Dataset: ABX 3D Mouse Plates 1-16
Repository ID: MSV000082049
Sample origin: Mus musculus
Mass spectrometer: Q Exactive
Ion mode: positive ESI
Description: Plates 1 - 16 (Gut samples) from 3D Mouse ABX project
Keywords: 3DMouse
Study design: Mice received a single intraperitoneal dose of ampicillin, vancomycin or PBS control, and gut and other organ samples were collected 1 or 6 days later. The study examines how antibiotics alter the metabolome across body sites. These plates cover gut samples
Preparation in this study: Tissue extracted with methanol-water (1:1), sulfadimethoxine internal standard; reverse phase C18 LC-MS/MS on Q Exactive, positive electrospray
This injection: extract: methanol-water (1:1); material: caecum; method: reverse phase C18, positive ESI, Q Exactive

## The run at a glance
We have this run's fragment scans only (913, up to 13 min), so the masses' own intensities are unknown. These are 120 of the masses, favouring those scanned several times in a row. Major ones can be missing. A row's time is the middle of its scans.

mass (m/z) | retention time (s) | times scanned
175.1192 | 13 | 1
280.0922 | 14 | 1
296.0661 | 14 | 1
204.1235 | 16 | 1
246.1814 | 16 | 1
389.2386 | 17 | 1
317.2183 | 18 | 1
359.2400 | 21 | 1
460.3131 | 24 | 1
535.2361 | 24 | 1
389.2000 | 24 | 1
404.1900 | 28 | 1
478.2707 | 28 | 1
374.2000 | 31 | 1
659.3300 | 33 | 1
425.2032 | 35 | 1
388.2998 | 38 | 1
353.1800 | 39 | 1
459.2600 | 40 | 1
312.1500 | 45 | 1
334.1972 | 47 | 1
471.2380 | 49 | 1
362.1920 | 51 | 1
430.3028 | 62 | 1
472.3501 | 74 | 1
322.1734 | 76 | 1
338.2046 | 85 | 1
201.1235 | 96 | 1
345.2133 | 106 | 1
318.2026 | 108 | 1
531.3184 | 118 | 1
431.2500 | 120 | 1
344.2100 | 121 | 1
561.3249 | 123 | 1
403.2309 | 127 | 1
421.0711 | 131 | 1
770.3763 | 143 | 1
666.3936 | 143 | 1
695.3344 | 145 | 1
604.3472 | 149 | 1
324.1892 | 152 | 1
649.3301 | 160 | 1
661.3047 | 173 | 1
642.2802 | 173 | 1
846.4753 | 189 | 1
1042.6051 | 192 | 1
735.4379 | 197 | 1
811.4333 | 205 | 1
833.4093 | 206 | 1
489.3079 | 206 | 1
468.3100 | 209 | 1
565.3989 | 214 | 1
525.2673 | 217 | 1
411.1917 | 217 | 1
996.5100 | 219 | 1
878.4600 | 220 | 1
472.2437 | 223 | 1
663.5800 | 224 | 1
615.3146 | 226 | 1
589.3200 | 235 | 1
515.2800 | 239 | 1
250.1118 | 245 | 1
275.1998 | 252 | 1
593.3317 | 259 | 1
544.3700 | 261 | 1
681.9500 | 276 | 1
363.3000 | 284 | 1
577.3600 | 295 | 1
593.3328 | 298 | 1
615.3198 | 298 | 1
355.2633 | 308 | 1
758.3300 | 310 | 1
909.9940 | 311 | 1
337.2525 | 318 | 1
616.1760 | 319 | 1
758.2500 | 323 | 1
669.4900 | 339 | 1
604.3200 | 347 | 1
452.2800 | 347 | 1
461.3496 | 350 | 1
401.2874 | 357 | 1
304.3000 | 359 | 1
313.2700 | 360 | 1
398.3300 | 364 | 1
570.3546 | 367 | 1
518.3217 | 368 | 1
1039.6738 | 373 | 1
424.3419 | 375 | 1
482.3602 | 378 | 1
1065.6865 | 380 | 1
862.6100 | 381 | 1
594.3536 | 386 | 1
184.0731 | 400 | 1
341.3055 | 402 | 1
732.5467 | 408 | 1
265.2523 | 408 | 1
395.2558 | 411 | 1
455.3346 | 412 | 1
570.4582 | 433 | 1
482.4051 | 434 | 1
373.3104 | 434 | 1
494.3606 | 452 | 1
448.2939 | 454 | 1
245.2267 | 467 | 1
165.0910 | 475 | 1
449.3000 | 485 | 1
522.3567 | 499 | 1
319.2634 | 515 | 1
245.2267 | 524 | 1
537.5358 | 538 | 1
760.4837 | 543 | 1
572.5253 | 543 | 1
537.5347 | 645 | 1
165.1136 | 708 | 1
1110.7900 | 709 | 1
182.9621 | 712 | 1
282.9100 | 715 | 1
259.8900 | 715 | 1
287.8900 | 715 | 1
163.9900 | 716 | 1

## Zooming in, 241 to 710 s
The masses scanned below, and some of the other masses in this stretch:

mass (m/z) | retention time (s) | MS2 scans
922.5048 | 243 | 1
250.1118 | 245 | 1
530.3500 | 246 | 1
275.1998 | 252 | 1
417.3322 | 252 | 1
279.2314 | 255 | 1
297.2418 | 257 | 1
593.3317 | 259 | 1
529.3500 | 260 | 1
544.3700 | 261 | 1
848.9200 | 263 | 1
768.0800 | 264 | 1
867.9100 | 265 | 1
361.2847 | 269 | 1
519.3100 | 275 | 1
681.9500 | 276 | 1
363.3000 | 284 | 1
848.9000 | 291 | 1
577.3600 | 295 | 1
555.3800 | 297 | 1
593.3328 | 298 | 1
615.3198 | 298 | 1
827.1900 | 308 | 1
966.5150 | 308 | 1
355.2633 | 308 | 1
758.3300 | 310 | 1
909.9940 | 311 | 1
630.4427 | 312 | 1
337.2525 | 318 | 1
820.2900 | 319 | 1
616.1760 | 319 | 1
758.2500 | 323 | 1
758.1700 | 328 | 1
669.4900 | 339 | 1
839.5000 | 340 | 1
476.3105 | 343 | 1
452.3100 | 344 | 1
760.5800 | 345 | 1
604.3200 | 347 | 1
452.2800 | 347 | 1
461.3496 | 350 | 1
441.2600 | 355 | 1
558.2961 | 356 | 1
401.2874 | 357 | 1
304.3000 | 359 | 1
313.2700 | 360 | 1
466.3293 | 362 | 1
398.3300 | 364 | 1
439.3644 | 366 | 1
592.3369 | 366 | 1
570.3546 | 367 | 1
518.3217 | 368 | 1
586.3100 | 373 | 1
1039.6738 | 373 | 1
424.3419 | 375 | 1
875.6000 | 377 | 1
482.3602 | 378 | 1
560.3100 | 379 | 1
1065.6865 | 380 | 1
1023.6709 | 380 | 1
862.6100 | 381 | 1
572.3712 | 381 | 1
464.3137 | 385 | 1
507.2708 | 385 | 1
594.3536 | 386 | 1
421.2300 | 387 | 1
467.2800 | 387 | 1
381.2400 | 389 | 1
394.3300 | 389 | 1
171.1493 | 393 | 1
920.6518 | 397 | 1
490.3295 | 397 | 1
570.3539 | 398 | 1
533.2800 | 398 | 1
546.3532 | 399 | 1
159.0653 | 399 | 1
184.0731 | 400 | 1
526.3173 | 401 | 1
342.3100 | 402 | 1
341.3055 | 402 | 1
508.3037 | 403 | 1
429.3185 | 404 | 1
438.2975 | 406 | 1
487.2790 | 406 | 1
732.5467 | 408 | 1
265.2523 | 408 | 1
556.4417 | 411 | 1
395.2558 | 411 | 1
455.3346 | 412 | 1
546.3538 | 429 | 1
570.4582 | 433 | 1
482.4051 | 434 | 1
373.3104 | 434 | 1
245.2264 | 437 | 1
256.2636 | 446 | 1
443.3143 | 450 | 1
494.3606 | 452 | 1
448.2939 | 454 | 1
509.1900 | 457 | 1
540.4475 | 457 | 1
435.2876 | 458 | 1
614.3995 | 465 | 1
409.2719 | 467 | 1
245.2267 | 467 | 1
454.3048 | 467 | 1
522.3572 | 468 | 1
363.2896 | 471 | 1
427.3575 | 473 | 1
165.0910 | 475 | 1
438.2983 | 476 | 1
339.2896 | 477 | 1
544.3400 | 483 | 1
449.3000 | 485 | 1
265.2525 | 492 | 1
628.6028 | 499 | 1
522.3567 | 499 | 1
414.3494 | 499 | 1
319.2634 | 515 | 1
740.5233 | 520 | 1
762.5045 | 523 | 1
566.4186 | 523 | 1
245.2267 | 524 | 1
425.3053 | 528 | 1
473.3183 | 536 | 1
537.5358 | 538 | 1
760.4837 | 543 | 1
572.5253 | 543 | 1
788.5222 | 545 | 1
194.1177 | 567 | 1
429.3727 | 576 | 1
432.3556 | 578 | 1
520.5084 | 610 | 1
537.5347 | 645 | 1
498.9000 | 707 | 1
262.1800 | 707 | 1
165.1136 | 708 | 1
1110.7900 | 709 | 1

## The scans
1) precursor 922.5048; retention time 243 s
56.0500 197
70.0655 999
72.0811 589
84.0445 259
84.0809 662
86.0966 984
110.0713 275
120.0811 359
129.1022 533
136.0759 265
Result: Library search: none. No confident formula. By mass alone: 136.0759 C8H10NO+, 129.1022 C6H13N2O+, 120.0811 C8H10N+, 110.0713 C5H8N3+, 86.0966 C5H12N+, 84.0809 C5H10N+, 84.0445 C4H6NO+, 72.0811 C4H10N+, 70.0655 C4H8N+, 56.0500 C3H6N+.

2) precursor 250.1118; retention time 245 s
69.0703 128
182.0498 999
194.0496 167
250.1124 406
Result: [M+H]+ of C11H15N5S; best candidate, uncertain: N-(3-methylbut-2-enyl)-2-methylsulfanyl-7H-purin-6-amine, CSc1nc(NCC=C(C)C)c2[nH]cnc2n1. Estimated probability 0.50.
Candidates for C11H15N5S [M+H]+, with the chance of each:
N-(3-methylbut-2-enyl)-2-methylsulfanyl-7H-purin-6-amine, CSc1nc(NCC=C(C)C)c2[nH]cnc2n1 50%
something else 50%
Assigned peaks:
69.0703 = C5H9+
182.0498 = C6H8N5S+ loss of C5H8
194.0496 = C7H8N5S+ loss of C4H8
250.1124 = C11H16N5S+ (precursor)

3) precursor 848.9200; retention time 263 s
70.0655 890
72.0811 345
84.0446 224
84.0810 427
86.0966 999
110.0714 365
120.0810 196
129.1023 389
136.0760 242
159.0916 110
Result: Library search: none. No confident formula. By mass alone: 159.0916 C10H11N2+, 136.0760 C8H10NO+, 129.1023 C6H13N2O+, 120.0810 C8H10N+, 110.0714 C5H8N3+, 86.0966 C5H12N+, 84.0810 C5H10N+, 84.0446 C4H6NO+, 72.0811 C4H10N+, 70.0655 C4H8N+.

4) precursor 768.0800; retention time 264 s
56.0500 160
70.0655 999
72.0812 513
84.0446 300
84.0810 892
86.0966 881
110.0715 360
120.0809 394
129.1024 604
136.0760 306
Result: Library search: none. No confident formula. By mass alone: 136.0760 C8H10NO+, 129.1024 C6H13N2O+, 120.0809 C8H10N+, 110.0715 C5H8N3+, 86.0966 C5H12N+, 84.0810 C5H10N+, 84.0446 C4H6NO+, 72.0812 C4H10N+, 70.0655 C4H8N+, 56.0500 C3H6N+.

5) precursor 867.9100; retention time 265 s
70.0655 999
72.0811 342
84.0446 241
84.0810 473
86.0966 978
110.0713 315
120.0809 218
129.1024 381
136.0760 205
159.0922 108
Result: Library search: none. No confident formula. By mass alone: 159.0922 C10H11N2+, 136.0760 C8H10NO+, 129.1024 C6H13N2O+, 120.0809 C8H10N+, 110.0713 C5H8N3+, 86.0966 C5H12N+, 84.0810 C5H10N+, 84.0446 C4H6NO+, 72.0811 C4H10N+, 70.0655 C4H8N+.

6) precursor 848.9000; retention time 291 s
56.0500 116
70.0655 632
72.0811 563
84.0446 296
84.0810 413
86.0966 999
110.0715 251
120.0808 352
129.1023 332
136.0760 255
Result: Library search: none. No confident formula. By mass alone: 136.0760 C8H10NO+, 129.1023 C6H13N2O+, 120.0808 C8H10N+, 110.0715 C5H8N3+, 86.0966 C5H12N+, 84.0810 C5H10N+, 84.0446 C4H6NO+, 72.0811 C4H10N+, 70.0655 C4H8N+, 56.0500 C3H6N+.

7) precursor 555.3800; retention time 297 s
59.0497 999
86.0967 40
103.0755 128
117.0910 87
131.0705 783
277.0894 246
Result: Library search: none. Tentative formulas, best first: C33H51N2O5+, score 0.56. If C33H51N2O5+: assigned ions: 131.0705 C6H11O3+, 117.0910 C6H13O2+, 103.0755 C5H11O2+, 86.0967 C5H12N+, 59.0497 C3H7O+.

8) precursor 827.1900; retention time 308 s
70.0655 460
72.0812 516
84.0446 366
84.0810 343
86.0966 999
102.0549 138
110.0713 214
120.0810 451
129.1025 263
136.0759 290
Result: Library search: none. No confident formula. By mass alone: 136.0759 C8H10NO+, 129.1025 C6H13N2O+, 120.0810 C8H10N+, 110.0713 C5H8N3+, 102.0549 C4H8NO2+, 86.0966 C5H12N+, 84.0810 C5H10N+, 84.0446 C4H6NO+, 72.0812 C4H10N+, 70.0655 C4H8N+.

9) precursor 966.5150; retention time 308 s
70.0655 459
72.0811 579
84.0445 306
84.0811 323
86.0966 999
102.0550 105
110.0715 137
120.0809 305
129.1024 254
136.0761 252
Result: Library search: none. No confident formula. By mass alone: 136.0761 C8H10NO+, 129.1024 C6H13N2O+, 120.0809 C8H10N+, 110.0715 C5H8N3+, 102.0550 C4H8NO2+, 86.0966 C5H12N+, 84.0811 C5H10N+, 84.0445 C4H6NO+, 72.0811 C4H10N+, 70.0655 C4H8N+.

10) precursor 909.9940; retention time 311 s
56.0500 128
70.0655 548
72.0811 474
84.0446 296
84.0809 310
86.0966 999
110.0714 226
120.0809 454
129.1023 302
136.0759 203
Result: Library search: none. No confident formula. By mass alone: 136.0759 C8H10NO+, 129.1023 C6H13N2O+, 120.0809 C8H10N+, 110.0714 C5H8N3+, 86.0966 C5H12N+, 84.0809 C5H10N+, 84.0446 C4H6NO+, 72.0811 C4H10N+, 70.0655 C4H8N+, 56.0500 C3H6N+.

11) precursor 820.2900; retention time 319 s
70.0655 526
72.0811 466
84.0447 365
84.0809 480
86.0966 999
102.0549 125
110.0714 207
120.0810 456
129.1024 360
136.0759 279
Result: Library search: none. No confident formula. By mass alone: 136.0759 C8H10NO+, 129.1024 C6H13N2O+, 120.0810 C8H10N+, 110.0714 C5H8N3+, 102.0549 C4H8NO2+, 86.0966 C5H12N+, 84.0809 C5H10N+, 84.0447 C4H6NO+, 72.0811 C4H10N+, 70.0655 C4H8N+.

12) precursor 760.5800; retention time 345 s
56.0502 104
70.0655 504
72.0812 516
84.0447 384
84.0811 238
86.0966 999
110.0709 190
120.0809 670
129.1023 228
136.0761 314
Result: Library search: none. No confident formula. By mass alone: 136.0761 C8H10NO+, 129.1023 C6H13N2O+, 120.0809 C8H10N+, 110.0709 C5H8N3+, 86.0966 C5H12N+, 84.0811 C5H10N+, 84.0447 C4H6NO+, 72.0812 C4H10N+, 70.0655 C4H8N+, 56.0502 C3H6N+.

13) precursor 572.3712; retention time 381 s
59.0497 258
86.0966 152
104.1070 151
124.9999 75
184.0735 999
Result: LPC 22:4, C30H54NO7P, [M+H]+; lysophosphatidylcholine by its class-specific fragments. The chain is known only by its carbons and double bonds.
Assigned peaks:
59.0497 = C3H7O+
86.0966 = C5H12N+
104.1070 = C5H14NO+
124.9999 = C2H6O4P+
184.0735 = C5H15NO4P+

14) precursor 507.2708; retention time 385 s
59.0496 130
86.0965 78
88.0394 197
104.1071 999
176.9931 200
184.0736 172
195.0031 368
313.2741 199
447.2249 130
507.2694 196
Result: The ion is C22H45NaO9P+. Much of the strong signal is not assigned to this ion.

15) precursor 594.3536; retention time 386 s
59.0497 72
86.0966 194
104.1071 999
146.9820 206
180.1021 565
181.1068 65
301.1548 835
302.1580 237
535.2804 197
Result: Elutes with scan 13, and together they fit one molecule, C30H54NO7P, as [M+H]+ there and [M+Na]+ here. Tentatively the lipid LPC 22:4 (C30H54NO7P, [M+Na]+). Estimated probability 0.58.
Assigned peaks:
59.0497 = C3H7O+
86.0966 = C5H12N+
104.1071 = C5H14NO+
146.9820 = C2H5NaO4P+
180.1021 = C10H14NO2+
301.1548 = C13H27NaO4P+
535.2804 = C27H45NaO7P+ loss of C3H9N

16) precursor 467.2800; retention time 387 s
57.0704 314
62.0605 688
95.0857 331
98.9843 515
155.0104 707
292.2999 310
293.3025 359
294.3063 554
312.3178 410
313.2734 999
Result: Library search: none. No confident formula. By mass alone: 95.0857 C7H11+, 62.0605 C2H8NO+, 57.0704 C4H9+.

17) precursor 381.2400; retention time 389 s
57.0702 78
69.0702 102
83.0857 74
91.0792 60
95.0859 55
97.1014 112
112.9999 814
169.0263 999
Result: Best ion formula, uncertain: C18H38O6P+. Another ion of the same compound would help confirm this. Estimated probability 0.76.
Assigned peaks:
57.0702 = C4H9+
69.0702 = C5H9+
83.0857 = C6H11+
95.0859 = C7H11+
97.1014 = C7H13+
112.9999 = CH6O4P+
169.0263 = C4H10O5P+

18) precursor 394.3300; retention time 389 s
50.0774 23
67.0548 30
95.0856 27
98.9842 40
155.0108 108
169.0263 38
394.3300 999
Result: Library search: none. No confident formula. By mass alone: 95.0856 C7H11+, 67.0548 C5H7+.

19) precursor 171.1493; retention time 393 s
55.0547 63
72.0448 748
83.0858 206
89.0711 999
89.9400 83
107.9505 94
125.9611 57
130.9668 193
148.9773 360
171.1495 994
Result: [M+H]+ of C9H18N2O; best candidate, uncertain: 3-Cyclohexyl-1,1-dimethylurea, CN(C)C(=O)NC1CCCCC1. Estimated probability 0.57.
Candidates for C9H18N2O [M+H]+, with the chance of each:
3-Cyclohexyl-1,1-dimethylurea, CN(C)C(=O)NC1CCCCC1 57%
something else 43%
Assigned peaks:
55.0547 = C4H7+
72.0448 = C3H6NO+ loss of C6H13N
83.0858 = C6H11+ loss of C3H8N2O
89.0711 = C3H9N2O+ loss of C6H10
171.1495 = C9H19N2O+ (precursor)

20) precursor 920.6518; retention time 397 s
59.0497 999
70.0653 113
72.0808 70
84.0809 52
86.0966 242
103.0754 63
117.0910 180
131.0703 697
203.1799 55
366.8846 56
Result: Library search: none. No confident formula. By mass alone: 131.0703 C6H11O3+, 117.0910 C6H13O2+, 103.0754 C5H11O2+, 86.0966 C5H12N+, 84.0809 C5H10N+, 72.0808 C4H10N+, 70.0653 C4H8N+, 59.0497 C3H7O+.

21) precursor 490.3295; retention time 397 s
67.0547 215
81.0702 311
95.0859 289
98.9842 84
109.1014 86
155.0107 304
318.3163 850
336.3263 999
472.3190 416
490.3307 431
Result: C25H49NO6P+; most likely C25H48NO6P as [M+H]+. No structure assigned. Estimated probability 0.89.
Candidates for C25H48NO6P [M+H]+, with the chance of each:
CCCCCC=CCC=CCC=CCCCCCCCNCCOP(=O)(O)OCC(O)CO (in silico) 6%
something else 94%
Assigned peaks:
67.0547 = C5H7+
81.0702 = C6H9+
95.0859 = C7H11+
98.9842 = H4O4P+
109.1014 = C8H13+
155.0107 = C3H8O5P+
318.3163 = C22H40N+
336.3263 = C22H42NO+
472.3190 = C25H47NO5P+ loss of H2O
490.3307 = C25H49NO6P+ (precursor)

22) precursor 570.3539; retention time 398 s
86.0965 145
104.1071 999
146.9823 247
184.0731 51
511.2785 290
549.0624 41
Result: Tentatively the lipid LPC 20:2 (C28H54NO7P, [M+Na]+). Estimated probability 0.53.
Assigned peaks:
86.0965 = C5H12N+
104.1071 = C5H14NO+
146.9823 = C2H5NaO4P+
511.2785 = C25H45NaO7P+ loss of C3H9N

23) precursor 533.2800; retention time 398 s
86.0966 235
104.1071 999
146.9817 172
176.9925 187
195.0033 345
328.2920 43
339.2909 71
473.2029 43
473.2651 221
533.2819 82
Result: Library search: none. No confident formula. By mass alone: 104.1071 C5H14NO+, 86.0966 C5H12N+.

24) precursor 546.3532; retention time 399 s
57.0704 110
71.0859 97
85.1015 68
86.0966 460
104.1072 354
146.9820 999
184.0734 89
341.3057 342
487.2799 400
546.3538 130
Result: C26H54NNaO7P+; most likely C26H54NO7P as [M+Na]+. No structure assigned. Estimated probability 0.99.
Assigned peaks:
57.0704 = C4H9+
71.0859 = C5H11+
85.1015 = C6H13+
86.0966 = C5H12N+
104.1072 = C5H14NO+
146.9820 = C2H5NaO4P+
341.3057 = C21H41O3+
487.2799 = C23H45NaO7P+ loss of C3H9N
546.3538 = C26H54NNaO7P+ (precursor)

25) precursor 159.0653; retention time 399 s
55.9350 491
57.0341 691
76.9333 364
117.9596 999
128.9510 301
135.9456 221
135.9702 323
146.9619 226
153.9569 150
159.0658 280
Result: C7H11O4+; most likely C7H10O4 as [M+H]+. No structure assigned.

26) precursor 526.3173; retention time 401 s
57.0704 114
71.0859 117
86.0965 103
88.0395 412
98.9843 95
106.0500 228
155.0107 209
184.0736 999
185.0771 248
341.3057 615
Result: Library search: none. No confident formula. By mass alone: 106.0500 C3H8NO3+, 88.0395 C3H6NO2+, 86.0965 C5H12N+, 71.0859 C5H11+, 57.0704 C4H9+.

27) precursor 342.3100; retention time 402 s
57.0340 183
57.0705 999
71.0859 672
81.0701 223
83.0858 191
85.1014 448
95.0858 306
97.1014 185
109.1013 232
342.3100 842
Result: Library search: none. No confident formula. By mass alone: 109.1013 C8H13+, 97.1014 C7H13+, 95.0858 C7H11+, 85.1014 C6H13+, 83.0858 C6H11+, 81.0701 C6H9+, 71.0859 C5H11+, 57.0705 C4H9+, 57.0340 C3H5O+.

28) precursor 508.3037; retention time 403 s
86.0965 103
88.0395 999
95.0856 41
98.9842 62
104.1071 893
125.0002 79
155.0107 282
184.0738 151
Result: Best ion formula, uncertain: C24H47NO8P+. Estimated probability 0.81.
Assigned peaks:
86.0965 = C5H12N+
88.0395 = C3H6NO2+
95.0856 = C7H11+
98.9842 = H4O4P+
104.1071 = C5H14NO+
125.0002 = C2H6O4P+
155.0107 = C3H8O5P+
184.0738 = C5H15NO4P+

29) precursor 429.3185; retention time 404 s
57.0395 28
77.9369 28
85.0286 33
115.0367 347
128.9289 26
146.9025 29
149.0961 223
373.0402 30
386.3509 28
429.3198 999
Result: Best ion formula, uncertain: C22H46NaO6+. A better scan would help confirm this. Estimated probability 0.73.
Assigned peaks:
85.0286 = C4H5O2+
115.0367 = C3H8NaO3+
149.0961 = C10H13O+
429.3198 = C22H46NaO6+ (precursor)

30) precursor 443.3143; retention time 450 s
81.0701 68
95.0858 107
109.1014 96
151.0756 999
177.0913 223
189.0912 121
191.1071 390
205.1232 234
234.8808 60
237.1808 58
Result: C28H43O4+; most likely C28H42O4 as [M+H]+. No structure assigned. Estimated probability 0.92. Class: Prenol lipids.
Candidates for C28H42O4 [M+H]+, with the chance of each:
CC(=CCCC1(C)CCc2c(C)c(O)cc(C)c2O1)CCC=C(C)CCCC(C)C(=O)O 14%
CC(=CCCC1(C)CCc2cc(O)c(C)c(C)c2O1)CCC=C(C)CCCC(C)C(=O)O (in silico) 10%
COC(=O)C(C)CCCC(C)=CCCC(C)=CCCC1(C)CCc2cc(O)cc(C)c2O1 8%
COc1cc(C)c2c(c1)CCC(C)(CCC=C(C)CCC=C(C)CCCC(C)C(=O)O)O2 7%
something else 61%
Assigned peaks:
81.0701 = C6H9+
95.0858 = C7H11+
109.1014 = C8H13+
151.0756 = C9H11O2+
177.0913 = C11H13O2+
189.0912 = C12H13O2+
191.1071 = C12H15O2+
205.1232 = C13H17O2+

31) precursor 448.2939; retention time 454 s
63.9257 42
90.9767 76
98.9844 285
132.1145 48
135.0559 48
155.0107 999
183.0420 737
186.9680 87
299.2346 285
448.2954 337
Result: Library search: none. Tentative formulas, best first: C26H39N3NaO2+, score 0.12.

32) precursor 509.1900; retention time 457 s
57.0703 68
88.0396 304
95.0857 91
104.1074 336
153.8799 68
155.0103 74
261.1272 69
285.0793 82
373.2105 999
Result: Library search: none. No confident formula. By mass alone: 104.1074 C5H14NO+, 95.0857 C7H11+, 88.0396 C3H6NO2+, 57.0703 C4H9+.

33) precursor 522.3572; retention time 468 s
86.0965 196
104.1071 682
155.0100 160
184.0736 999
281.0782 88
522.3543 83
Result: LPC 18:1, C26H52NO7P, [M+H]+; lysophosphatidylcholine by its class-specific fragments.
Assigned peaks:
86.0965 = C5H12N+
104.1071 = C5H14NO+
155.0100 = C3H8O5P+
184.0736 = C5H15NO4P+
281.0782 = C10H18O7P+
522.3543 = C26H53NO7P+ (precursor)

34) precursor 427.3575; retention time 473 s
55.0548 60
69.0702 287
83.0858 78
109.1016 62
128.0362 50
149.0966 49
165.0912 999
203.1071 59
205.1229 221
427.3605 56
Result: The ion is C29H47O2+. Estimated probability 0.99.
Assigned peaks:
55.0548 = C4H7+
69.0702 = C5H9+
83.0858 = C6H11+
109.1016 = C8H13+
149.0966 = C10H13O+
165.0912 = C10H13O2+
203.1071 = C13H15O2+
205.1229 = C13H17O2+
427.3605 = C29H47O2+ (precursor)

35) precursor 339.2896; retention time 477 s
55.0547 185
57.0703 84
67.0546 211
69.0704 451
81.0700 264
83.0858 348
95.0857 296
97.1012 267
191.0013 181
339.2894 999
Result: The ion is C21H39O3+. Estimated probability 1.00. Class: Glycerolipids.
Assigned peaks:
55.0547 = C4H7+
57.0703 = C4H9+
67.0546 = C5H7+
69.0704 = C5H9+
81.0700 = C6H9+
83.0858 = C6H11+
95.0857 = C7H11+
97.1012 = C7H13+
339.2894 = C21H39O3+ (precursor)

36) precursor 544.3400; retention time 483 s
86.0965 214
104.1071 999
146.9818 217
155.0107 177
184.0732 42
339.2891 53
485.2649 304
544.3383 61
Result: LPC 18:1, C26H52NO7P, [M+Na]+ (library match).
Assigned peaks:
86.0965 = C5H12N+
104.1071 = C5H14NO+
146.9818 = C2H5NaO4P+
339.2891 = C21H39O3+
485.2649 = C23H43NaO7P+ loss of C3H9N
544.3383 = C26H52NNaO7P+ (precursor)

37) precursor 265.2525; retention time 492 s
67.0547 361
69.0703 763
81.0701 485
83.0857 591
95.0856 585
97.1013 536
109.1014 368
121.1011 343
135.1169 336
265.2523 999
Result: C18H34O2, seen as [M+H-H2O]+: FA 18:1.
Assigned peaks:
67.0547 = C5H7+
69.0703 = C5H9+
81.0701 = C6H9+
83.0857 = C6H11+
95.0856 = C7H11+
97.1013 = C7H13+
109.1014 = C8H13+
121.1011 = C9H13+
135.1169 = C10H15+
265.2523 = C18H33O+ (precursor)

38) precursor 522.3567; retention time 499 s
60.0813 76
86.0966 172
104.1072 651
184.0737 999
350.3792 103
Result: Fragments are those of a lysophosphatidylcholine. Mass fits LPC 18:1, C26H52NO7P, as [M+H]+. The chain is known only by its carbons and double bonds.
Assigned peaks:
60.0813 = C3H10N+
86.0966 = C5H12N+
104.1072 = C5H14NO+
184.0737 = C5H15NO4P+
350.3792 = C24H48N+

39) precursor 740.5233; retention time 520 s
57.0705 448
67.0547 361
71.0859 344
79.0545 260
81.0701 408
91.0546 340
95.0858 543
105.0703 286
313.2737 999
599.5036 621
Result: Lipid: PE 36:4 (C41H74NO8P, [M+H]+).
Assigned peaks:
57.0705 = C4H9+
67.0547 = C5H7+
71.0859 = C5H11+
79.0545 = C6H7+
81.0701 = C6H9+
91.0546 = C7H7+
95.0858 = C7H11+
105.0703 = C8H9+
313.2737 = C19H37O3+
599.5036 = C39H67O4+

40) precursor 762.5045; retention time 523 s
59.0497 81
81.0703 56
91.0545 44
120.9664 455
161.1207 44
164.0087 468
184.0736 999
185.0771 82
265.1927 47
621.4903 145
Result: Appears at about the same time as scan 39, and together they fit one molecule, C41H74NO8P, as [M+H]+ there and [M+Na]+ here. The ion is then C41H74NNaO8P+.
Assigned peaks:
59.0497 = C3H7O+
81.0703 = C6H9+
91.0545 = C7H7+
164.0087 = C2H8NNaO4P+
621.4903 = C37H68NO4P+•

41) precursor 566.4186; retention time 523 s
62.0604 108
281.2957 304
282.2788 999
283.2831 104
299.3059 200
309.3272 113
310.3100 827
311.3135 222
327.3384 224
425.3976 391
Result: [M+H]+ of LPE 24:0, C29H60NO7P (rule-based lipid annotation).
Assigned peaks:
62.0604 = C2H8NO+
282.2788 = C18H36NO+
310.3100 = C20H40NO+

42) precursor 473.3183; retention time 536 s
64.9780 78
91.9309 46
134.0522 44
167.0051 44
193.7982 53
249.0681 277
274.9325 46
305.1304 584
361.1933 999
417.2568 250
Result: C29H46O3P+; most likely C29H45O3P as [M+H]+. No structure assigned. Estimated probability 0.91. Class: Benzene and substituted derivatives.
Candidates for C29H45O3P [M+H]+, with the chance of each:
CC(C)(C)c1ccc(OP(C)(=O)Oc2ccc(C(C)(C)C)cc2C(C)(C)C)c(C(C)(C)C)c1 25%
bis(2,4-ditert-butylphenyl) methyl phosphite, COP(Oc1ccc(C(C)(C)C)cc1C(C)(C)C)Oc1ccc(C(C)(C)C)cc1C(C)(C)C 14%
Cc1cc(C(C)(C)C)c(OP(O)Oc2ccc(C(C)(C)C)cc2C(C)(C)C)c(C(C)(C)C)c1 11%
something else 50%
Assigned peaks:
249.0681 = C13H14O3P+
305.1304 = C17H22O3P+
361.1933 = C21H30O3P+
417.2568 = C25H38O3P+ loss of C4H8

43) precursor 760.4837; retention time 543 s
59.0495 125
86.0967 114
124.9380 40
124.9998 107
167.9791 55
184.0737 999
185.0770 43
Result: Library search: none. No confident formula. By mass alone: 86.0967 C5H12N+, 59.0495 C3H7O+.

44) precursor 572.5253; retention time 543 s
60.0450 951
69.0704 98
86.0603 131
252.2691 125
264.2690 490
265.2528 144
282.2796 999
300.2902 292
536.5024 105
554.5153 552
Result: C34H70NO5+; most likely C34H69NO5 as [M+H]+. No structure assigned. Estimated probability 0.99.
Assigned peaks:
60.0450 = C2H6NO+
69.0704 = C5H9+
86.0603 = C4H8NO+
252.2691 = C17H34N+
264.2690 = C18H34N+
265.2528 = C18H33O+
282.2796 = C18H36NO+
300.2902 = C18H38NO2+
536.5024 = C34H66NO3+ loss of 2 H2O
554.5153 = C34H68NO4+ loss of H2O

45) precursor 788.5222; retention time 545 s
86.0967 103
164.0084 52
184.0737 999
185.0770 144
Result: Best ion formula, uncertain: C43H76NNaO8P+. Another ion of the same compound would help confirm this. Estimated probability 0.63.
Assigned peaks:
86.0967 = C5H12N+
164.0084 = C2H8NNaO4P+

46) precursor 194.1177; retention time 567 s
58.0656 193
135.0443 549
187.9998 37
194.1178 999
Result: C11H16NO2+; most likely C11H15NO2 as [M+H]+. No structure assigned. Estimated probability 0.93.
Candidates for C11H15NO2 [M+H]+, with the chance of each:
1,3-Benzodioxolylbutanamine, CCC(N)Cc1ccc2c(c1)OCO2 13%
3-[[ethyl(methyl)amino]methyl]benzoic acid, CCN(C)Cc1cccc(C(=O)O)c1 6%
CNC(C)Cc1cccc(C(=O)O)c1 (in silico) 6%
something else 75%
Assigned peaks:
58.0656 = C3H8N+
135.0443 = C8H7O2+ loss of C3H9N
194.1178 = C11H16NO2+ (precursor)

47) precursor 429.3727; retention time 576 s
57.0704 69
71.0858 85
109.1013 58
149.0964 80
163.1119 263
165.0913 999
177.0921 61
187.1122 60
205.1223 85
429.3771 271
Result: The ion is C29H49O2+. Estimated probability 0.98. Class: Prenol lipids.
Candidates for C29H48O2 [M+H]+, with the chance of each:
Cc1c(C)c2c(c(C)c1O)CCC(C)(C=CCC(C)CCCC(C)CCCC(C)C)O2 26%
something else 74%
Assigned peaks:
57.0704 = C4H9+
71.0858 = C5H11+
109.1013 = C8H13+
149.0964 = C10H13O+
163.1119 = C11H15O+
165.0913 = C10H13O2+
177.0921 = C11H13O2+
187.1122 = C13H15O+
205.1223 = C13H17O2+
429.3771 = C29H49O2+ (precursor)

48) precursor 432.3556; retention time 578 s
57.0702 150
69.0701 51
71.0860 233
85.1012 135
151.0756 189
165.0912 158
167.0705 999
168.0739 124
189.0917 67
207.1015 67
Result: Best ion formula, uncertain: C28H47O3+. The selected precursor is its M+1 isotope peak. Estimated probability 0.66.

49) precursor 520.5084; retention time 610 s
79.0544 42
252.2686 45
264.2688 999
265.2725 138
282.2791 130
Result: Fragments are those of a ceramide. Mass fits Cer 18:1;O2/16:0, C34H67NO3, as [M+H-H2O]+. Double-bond positions are not determined.
Assigned peaks:
79.0544 = C6H7+
252.2686 = C17H34N+
264.2688 = C18H34N+
282.2791 = C18H36NO+

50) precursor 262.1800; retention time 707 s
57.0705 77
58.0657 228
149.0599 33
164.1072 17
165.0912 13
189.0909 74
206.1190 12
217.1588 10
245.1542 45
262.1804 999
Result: The ion is C16H24NO2+. Estimated probability 1.00.
Assigned peaks:
57.0705 = C4H9+
58.0657 = C3H8N+
149.0599 = C9H9O2+
164.1072 = C10H14NO+ loss of C6H10O
165.0912 = C10H13O2+ loss of C6H11N
189.0909 = C12H13O2+ loss of C4H11N
217.1588 = C15H21O+ loss of CH3NO
245.1542 = C16H21O2+ loss of NH3
262.1804 = C16H24NO2+ (precursor)

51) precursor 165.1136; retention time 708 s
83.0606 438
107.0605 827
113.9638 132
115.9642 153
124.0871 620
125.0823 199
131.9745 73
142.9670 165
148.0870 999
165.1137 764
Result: The ion is C8H13N4+. Estimated probability 1.00.
Assigned peaks:
83.0606 = C4H7N2+ loss of C4H6N2
107.0605 = C6H7N2+ loss of C2H6N2
124.0871 = C6H10N3+ loss of C2H3N
125.0823 = C5H9N4+ loss of C3H4
148.0870 = C8H10N3+ loss of NH3
165.1137 = C8H13N4+ (precursor)

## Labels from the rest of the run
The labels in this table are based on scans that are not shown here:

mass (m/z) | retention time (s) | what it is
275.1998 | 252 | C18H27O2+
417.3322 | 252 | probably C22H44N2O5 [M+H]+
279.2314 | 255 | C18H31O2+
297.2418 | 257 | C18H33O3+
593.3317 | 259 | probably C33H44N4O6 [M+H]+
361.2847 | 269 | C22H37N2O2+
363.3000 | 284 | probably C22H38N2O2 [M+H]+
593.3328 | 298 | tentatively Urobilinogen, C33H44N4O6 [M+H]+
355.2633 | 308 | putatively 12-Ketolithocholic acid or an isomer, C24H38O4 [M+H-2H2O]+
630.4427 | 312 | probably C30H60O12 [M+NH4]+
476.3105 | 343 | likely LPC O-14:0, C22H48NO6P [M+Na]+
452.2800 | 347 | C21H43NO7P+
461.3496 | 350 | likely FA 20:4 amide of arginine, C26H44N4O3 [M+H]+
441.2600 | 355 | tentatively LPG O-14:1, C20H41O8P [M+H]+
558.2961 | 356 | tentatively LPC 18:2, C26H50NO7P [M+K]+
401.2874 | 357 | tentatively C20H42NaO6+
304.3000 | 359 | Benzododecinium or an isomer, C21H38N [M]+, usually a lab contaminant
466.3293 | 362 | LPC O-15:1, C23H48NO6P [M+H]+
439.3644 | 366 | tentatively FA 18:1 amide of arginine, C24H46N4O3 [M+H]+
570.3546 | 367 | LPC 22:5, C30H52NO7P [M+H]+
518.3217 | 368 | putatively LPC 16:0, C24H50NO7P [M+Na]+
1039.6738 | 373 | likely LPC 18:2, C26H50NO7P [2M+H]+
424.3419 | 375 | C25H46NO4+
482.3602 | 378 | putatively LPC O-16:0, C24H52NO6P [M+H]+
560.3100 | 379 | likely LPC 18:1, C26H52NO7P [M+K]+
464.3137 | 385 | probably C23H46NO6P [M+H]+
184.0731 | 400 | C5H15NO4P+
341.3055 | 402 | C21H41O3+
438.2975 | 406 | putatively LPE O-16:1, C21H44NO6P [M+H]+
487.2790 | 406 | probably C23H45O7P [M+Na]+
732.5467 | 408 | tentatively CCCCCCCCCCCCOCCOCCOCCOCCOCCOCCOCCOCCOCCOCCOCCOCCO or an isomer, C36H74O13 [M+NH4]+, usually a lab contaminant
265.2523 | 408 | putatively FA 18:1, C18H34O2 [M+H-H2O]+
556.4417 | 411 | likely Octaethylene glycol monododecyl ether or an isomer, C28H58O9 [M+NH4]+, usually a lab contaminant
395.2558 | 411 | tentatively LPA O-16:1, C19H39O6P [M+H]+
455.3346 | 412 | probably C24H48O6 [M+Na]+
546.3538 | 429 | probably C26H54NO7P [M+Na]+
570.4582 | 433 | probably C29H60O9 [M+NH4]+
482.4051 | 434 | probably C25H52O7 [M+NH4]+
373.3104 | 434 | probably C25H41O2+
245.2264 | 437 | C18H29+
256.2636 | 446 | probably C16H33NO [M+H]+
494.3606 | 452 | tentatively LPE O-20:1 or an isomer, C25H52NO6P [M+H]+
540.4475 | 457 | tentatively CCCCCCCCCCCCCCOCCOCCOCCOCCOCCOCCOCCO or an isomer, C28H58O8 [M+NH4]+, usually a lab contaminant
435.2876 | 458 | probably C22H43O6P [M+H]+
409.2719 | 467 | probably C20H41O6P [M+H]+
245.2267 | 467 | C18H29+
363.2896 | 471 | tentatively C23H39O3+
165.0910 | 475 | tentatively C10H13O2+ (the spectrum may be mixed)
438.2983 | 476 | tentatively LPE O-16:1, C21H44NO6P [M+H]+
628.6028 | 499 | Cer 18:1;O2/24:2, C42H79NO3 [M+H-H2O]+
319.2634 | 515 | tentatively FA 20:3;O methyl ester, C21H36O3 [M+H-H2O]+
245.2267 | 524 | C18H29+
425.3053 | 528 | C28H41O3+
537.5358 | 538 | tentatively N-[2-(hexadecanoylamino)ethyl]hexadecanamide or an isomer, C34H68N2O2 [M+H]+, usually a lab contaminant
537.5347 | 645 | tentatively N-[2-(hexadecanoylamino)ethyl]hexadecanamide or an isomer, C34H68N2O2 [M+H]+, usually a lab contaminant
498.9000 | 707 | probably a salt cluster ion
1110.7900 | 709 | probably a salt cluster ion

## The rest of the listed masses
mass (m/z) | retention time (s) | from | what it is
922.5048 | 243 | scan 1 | unlabelled
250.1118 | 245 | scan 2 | tentatively N-(3-methylbut-2-enyl)-2-methylsulfanyl-7H-purin-6-amine, C11H15N5S [M+H]+
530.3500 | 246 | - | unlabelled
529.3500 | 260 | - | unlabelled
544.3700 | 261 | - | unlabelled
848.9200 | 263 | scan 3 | unlabelled
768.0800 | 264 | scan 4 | unlabelled
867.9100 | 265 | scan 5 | unlabelled
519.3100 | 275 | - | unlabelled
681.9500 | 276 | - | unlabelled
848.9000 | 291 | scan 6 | unlabelled
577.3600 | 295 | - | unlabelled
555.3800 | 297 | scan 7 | unlabelled
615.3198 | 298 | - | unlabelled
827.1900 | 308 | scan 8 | unlabelled
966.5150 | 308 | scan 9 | unlabelled
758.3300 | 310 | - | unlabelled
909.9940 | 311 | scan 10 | unlabelled
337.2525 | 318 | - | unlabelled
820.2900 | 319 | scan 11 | unlabelled
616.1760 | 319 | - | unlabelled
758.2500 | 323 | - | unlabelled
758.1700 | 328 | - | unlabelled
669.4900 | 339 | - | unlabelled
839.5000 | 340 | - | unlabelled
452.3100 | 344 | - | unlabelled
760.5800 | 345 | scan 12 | unlabelled
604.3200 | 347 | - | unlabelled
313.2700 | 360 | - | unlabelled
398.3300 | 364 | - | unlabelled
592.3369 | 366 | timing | probably [M+Na]+ of the molecule that gives 570.3546 (LPC 22:5)
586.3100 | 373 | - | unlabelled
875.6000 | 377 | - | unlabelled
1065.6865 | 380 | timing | probably [2M+Na]+ of the molecule that gives 560.3100 (likely LPC 18:1)
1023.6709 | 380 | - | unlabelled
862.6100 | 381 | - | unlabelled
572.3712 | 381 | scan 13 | LPC 22:4, C30H54NO7P [M+H]+
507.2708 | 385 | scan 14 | probably C22H45NaO9P+ (the spectrum may be mixed)
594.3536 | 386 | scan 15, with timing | probably [M+Na]+ of the molecule that gives 572.3712 (LPC 22:4)
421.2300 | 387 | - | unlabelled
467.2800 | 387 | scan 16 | unlabelled
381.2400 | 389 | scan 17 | tentatively C18H38O6P+
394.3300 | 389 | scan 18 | unlabelled
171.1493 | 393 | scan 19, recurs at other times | tentatively 3-Cyclohexyl-1,1-dimethylurea, C9H18N2O [M+H]+ (perhaps background, or a peak's tail)
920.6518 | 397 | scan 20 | unlabelled
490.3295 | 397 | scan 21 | probably C25H48NO6P [M+H]+
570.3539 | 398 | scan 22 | tentatively LPC 20:2, C28H54NO7P [M+Na]+
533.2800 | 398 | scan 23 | unlabelled
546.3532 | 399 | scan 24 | probably C26H54NO7P [M+Na]+
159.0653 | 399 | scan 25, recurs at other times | probably C7H10O4 [M+H]+ (perhaps background, or a peak's tail)
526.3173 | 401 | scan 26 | unlabelled
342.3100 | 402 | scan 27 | unlabelled
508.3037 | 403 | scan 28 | tentatively C24H47NO8P+
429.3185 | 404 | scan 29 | tentatively C22H46NaO6+
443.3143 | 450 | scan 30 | probably C28H42O4 [M+H]+
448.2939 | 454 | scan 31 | unlabelled
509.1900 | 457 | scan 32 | unlabelled
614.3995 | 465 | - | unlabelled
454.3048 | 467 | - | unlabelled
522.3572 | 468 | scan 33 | LPC 18:1, C26H52NO7P [M+H]+
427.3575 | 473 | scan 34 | C29H47O2+
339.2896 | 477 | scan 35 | C21H39O3+
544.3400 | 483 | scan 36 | putatively LPC 18:1, C26H52NO7P [M+Na]+
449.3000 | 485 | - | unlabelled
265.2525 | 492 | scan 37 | putatively FA 18:1, C18H34O2 [M+H-H2O]+
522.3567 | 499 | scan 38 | LPC 18:1, C26H52NO7P [M+H]+
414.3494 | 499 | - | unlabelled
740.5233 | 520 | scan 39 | PE 36:4, C41H74NO8P [M+H]+
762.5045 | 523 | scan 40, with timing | probably [M+Na]+ of the molecule that gives 740.5233 (PE 36:4)
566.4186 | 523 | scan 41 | LPE 24:0, C29H60NO7P [M+H]+
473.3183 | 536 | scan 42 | probably C29H45O3P [M+H]+
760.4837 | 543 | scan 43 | unlabelled
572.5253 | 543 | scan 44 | probably C34H69NO5 [M+H]+
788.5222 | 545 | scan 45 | tentatively C43H76NNaO8P+
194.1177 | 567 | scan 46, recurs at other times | probably C11H15NO2 [M+H]+ (perhaps background, or a peak's tail)
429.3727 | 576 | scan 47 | C29H49O2+
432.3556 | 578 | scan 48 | perhaps an isotope peak of C28H47O3+
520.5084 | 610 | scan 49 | Cer 18:1;O2/16:0, C34H67NO3 [M+H-H2O]+
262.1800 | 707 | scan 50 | C16H24NO2+
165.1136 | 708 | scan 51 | C8H13N4+

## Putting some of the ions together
- At 367 s, 2 masses probably come from one molecule, LPC 22:5 (C30H52NO7P): 570.3546 [M+H]+ and 592.3369 [M+Na]+.
- At 379 s, 2 masses probably come from one molecule, likely LPC 18:1 (C26H52NO7P): 560.3100 [M+K]+ and 1065.6865 [2M+Na]+.
- At 381 s, 2 masses probably come from one molecule, LPC 22:4 (C30H54NO7P): 572.3712 [M+H]+ and 594.3536 [M+Na]+.
- At 520 s, 2 masses probably come from one molecule, PE 36:4 (C41H74NO8P): 740.5233 [M+H]+ and 762.5045 [M+Na]+.